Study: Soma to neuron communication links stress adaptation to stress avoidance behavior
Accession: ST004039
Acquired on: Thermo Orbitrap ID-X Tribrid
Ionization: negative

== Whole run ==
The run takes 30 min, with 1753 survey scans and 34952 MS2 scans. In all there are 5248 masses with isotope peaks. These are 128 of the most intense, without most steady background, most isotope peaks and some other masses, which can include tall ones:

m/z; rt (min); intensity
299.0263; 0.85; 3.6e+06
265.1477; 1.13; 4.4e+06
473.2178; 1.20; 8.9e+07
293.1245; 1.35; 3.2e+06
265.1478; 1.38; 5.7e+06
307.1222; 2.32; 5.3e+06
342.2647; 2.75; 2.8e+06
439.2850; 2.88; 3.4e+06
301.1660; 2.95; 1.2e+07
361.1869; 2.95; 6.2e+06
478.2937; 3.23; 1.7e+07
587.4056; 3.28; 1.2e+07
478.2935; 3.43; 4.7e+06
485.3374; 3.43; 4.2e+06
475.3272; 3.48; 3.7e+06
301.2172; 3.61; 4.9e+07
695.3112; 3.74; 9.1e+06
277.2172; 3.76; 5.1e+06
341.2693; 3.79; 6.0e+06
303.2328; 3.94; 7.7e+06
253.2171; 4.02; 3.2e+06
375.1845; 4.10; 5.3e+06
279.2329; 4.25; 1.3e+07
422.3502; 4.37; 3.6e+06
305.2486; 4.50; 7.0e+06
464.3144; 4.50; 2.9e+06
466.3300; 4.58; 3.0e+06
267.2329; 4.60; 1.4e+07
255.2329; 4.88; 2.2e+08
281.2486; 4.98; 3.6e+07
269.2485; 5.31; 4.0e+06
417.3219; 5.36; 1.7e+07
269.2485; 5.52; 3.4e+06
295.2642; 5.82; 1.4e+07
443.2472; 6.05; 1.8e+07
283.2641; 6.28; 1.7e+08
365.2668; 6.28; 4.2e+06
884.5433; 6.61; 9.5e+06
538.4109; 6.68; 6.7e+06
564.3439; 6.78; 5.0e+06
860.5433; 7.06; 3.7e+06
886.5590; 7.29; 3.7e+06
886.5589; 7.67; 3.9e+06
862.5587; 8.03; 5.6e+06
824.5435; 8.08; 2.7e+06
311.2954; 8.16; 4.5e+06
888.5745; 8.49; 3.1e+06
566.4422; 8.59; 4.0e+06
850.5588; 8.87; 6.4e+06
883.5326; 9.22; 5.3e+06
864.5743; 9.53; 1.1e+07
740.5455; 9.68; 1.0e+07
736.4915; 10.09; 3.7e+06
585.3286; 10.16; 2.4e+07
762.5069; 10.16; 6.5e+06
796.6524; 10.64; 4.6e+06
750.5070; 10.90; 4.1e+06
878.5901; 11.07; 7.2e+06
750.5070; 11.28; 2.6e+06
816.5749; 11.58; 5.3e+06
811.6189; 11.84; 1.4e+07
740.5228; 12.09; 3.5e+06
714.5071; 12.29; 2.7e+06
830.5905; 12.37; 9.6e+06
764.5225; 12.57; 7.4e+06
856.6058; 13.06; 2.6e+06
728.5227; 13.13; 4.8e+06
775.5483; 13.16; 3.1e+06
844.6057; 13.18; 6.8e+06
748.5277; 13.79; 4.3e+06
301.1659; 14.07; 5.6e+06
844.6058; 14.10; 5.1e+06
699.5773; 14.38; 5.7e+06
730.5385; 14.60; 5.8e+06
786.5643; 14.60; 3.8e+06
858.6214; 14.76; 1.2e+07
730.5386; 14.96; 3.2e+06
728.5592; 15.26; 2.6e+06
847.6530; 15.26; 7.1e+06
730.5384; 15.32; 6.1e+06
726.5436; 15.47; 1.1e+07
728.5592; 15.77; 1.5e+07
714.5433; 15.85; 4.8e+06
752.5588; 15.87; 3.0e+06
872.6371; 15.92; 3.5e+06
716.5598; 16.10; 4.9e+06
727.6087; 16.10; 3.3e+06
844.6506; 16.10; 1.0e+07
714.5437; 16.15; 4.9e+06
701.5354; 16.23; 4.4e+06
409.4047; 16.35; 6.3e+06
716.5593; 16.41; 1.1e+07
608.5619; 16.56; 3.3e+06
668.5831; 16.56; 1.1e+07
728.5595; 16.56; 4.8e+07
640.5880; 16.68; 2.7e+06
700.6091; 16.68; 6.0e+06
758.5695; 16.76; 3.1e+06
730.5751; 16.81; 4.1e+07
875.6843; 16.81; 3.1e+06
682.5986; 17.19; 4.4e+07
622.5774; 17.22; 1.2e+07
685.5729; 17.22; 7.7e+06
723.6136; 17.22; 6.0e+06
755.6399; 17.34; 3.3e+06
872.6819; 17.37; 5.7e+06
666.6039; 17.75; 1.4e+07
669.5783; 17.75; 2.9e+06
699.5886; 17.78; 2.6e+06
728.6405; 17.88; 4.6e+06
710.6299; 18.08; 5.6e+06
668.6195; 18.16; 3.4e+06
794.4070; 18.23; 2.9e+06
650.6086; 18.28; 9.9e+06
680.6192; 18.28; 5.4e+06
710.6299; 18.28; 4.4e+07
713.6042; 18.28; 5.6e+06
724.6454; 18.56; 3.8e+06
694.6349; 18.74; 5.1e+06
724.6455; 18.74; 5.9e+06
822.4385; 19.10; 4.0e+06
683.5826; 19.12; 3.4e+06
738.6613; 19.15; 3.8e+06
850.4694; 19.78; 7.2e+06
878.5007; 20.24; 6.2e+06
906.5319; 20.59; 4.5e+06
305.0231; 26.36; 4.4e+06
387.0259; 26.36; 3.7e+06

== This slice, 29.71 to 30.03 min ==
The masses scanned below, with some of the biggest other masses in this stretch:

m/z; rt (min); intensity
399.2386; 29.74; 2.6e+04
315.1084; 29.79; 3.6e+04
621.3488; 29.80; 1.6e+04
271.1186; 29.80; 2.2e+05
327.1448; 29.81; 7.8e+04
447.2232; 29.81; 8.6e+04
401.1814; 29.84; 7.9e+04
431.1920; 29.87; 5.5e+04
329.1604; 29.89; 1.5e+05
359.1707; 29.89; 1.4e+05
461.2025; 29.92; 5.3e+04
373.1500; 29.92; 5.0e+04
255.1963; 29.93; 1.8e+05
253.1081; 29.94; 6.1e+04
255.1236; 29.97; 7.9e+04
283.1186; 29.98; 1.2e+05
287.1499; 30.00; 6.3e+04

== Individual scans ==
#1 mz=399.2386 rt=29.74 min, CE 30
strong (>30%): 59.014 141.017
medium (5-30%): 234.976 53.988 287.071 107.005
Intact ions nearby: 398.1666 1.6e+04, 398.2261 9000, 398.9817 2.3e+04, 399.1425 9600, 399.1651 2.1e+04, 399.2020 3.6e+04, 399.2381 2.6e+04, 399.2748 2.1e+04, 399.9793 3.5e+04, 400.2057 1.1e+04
Tentative composition C21H35O7-. This scan alone may not settle the call. Some main peaks are unassigned, so the spectrum may be mixed. The spectrum may be mixed.

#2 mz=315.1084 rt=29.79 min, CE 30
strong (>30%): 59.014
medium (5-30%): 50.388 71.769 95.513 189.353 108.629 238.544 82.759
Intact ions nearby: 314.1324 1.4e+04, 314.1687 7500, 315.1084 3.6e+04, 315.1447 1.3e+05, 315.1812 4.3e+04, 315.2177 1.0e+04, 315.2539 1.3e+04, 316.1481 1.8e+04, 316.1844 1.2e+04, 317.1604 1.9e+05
The ion is C14H19O8-. This scan alone may not settle the call. The spectrum may be mixed.

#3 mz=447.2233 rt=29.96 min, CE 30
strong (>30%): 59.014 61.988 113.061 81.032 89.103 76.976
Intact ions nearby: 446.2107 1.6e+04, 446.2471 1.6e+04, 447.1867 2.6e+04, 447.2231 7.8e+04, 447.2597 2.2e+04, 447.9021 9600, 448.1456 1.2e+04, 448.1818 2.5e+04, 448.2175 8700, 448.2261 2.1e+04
The ion is C21H35O10-. This scan alone may not settle the call. Some main peaks are unassigned, so the spectrum may be mixed. The spectrum may be mixed.

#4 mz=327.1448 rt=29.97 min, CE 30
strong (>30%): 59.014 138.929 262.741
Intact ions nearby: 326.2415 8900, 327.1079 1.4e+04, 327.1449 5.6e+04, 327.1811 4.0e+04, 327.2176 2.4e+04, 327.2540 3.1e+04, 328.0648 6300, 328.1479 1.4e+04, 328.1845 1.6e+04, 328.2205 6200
Tentative composition C16H23O7-. This scan alone may not settle the call. Confidence 0.83. The spectrum may be mixed.

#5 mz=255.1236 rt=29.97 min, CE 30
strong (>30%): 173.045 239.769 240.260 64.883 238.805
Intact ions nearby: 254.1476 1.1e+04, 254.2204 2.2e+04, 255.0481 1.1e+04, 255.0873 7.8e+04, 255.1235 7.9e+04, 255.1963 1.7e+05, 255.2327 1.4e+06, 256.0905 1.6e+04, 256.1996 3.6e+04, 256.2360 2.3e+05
Tentative composition C13H19O5-. This scan alone may not settle the call. The spectrum may be mixed.

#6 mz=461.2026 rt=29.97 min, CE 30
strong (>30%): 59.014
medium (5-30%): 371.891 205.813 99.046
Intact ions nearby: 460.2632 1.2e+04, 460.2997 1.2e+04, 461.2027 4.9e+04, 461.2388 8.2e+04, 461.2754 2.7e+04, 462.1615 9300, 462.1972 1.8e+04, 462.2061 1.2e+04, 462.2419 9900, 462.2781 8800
Tentative composition C21H33O11-. Confidence 0.64. The spectrum may be mixed.

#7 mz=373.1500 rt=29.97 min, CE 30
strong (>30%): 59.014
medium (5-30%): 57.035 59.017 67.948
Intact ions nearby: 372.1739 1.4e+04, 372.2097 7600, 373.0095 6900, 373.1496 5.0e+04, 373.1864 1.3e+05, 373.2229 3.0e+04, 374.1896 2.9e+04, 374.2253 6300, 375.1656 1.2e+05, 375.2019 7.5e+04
Tentative composition C17H25O9-. Confidence 0.85. The spectrum may be mixed.

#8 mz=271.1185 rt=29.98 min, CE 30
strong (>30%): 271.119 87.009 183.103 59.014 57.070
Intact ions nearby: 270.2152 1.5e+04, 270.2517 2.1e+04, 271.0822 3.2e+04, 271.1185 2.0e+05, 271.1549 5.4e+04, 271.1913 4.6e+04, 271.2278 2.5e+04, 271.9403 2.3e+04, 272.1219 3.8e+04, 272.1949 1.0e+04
Tentative composition C13H19O6-. Confidence 0.89.

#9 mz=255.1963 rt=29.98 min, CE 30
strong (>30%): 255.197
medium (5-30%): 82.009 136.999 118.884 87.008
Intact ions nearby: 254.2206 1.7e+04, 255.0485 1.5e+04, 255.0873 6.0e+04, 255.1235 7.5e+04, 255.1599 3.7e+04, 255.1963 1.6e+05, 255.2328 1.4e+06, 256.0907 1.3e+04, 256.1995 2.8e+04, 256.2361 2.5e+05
Tentative composition C15H27O3-. The spectrum may be mixed.

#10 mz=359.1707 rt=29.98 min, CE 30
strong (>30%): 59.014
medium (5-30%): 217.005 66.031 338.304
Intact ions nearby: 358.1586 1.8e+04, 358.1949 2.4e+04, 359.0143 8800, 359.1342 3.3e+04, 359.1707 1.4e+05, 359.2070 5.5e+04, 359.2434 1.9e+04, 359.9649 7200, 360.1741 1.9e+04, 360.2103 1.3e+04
Tentative composition C17H27O8-. Confidence 0.83.

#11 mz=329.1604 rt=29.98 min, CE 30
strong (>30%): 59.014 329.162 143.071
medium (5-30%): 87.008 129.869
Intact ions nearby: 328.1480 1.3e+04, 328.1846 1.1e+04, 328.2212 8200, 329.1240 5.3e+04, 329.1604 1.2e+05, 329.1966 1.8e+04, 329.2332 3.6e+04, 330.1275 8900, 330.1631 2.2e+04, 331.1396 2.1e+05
Tentative composition C16H25O7-. This scan alone may not settle the call. Confidence 0.83.

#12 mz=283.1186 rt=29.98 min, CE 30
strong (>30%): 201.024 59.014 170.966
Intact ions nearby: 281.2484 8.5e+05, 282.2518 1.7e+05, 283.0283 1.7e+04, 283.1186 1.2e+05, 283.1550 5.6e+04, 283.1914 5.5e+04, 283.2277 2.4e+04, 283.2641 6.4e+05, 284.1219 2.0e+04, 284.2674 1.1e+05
Tentative composition C14H19O6-. This scan alone may not settle the call. The spectrum may be mixed.

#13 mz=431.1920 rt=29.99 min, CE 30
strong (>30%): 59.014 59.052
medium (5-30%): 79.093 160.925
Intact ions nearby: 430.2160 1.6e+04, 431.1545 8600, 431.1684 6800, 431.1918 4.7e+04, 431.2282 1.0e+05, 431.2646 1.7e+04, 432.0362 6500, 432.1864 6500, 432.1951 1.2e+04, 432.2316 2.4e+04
Tentative composition C20H31O10-. Confidence 0.54. The spectrum may be mixed.

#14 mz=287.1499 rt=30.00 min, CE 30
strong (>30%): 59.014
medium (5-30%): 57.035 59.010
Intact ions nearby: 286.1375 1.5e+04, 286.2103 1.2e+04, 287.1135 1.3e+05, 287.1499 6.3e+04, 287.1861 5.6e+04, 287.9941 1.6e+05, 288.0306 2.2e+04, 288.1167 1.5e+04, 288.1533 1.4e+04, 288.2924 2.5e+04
Tentative composition C14H23O6-. Confidence 0.70. The spectrum may be mixed.

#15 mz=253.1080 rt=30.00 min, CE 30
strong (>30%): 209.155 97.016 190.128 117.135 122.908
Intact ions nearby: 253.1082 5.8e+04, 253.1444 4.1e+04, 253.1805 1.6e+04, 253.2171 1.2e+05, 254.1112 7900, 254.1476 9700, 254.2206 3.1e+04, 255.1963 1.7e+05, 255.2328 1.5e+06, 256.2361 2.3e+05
Tentative composition C13H17O5-. This ion alone may not settle the call. The spectrum may be mixed.

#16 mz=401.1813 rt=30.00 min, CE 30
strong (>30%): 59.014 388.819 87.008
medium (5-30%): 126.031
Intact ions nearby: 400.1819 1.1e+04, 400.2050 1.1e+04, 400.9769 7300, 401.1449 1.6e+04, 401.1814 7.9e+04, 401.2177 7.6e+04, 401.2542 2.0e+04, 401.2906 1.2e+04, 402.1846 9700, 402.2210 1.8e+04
The ion is C19H29O9-. This scan alone may not settle the call. Confidence 0.91. The spectrum may be mixed.

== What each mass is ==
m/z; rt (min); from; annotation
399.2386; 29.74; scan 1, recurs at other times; tentatively C21H35O7- (the spectrum may be mixed) (perhaps background, or a peak's tail)
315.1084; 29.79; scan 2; probably C14H19O8- (the spectrum may be mixed)
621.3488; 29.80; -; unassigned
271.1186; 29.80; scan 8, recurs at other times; tentatively C13H19O6- (perhaps background, or a peak's tail)
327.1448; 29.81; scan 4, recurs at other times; tentatively C16H23O7- (the spectrum may be mixed) (perhaps background, or a peak's tail)
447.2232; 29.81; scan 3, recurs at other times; probably C21H35O10- (the spectrum may be mixed) (perhaps background, or a peak's tail)
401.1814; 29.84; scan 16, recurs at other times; probably C19H29O9- (the spectrum may be mixed) (perhaps background, or a peak's tail)
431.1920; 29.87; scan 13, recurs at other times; tentatively C20H31O10- (the spectrum may be mixed) (perhaps background, or a peak's tail)
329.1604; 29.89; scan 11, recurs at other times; tentatively C16H25O7- (perhaps background, or a peak's tail)
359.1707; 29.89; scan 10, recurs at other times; tentatively C17H27O8- (perhaps background, or a peak's tail)
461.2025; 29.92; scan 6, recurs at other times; tentatively C21H33O11- (the spectrum may be mixed) (perhaps background, or a peak's tail)
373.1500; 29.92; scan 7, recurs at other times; tentatively C17H25O9- (the spectrum may be mixed) (perhaps background, or a peak's tail)
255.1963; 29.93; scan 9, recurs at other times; tentatively C15H27O3- (the spectrum may be mixed) (perhaps background, or a peak's tail)
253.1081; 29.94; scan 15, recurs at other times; tentatively C13H17O5- (the spectrum may be mixed) (perhaps background, or a peak's tail)
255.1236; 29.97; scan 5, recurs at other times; tentatively C13H19O5- (the spectrum may be mixed) (perhaps background, or a peak's tail)
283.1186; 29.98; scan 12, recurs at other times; tentatively C14H19O6- (the spectrum may be mixed) (perhaps background, or a peak's tail)
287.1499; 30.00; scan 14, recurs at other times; tentatively C14H23O6- (the spectrum may be mixed) (perhaps background, or a peak's tail)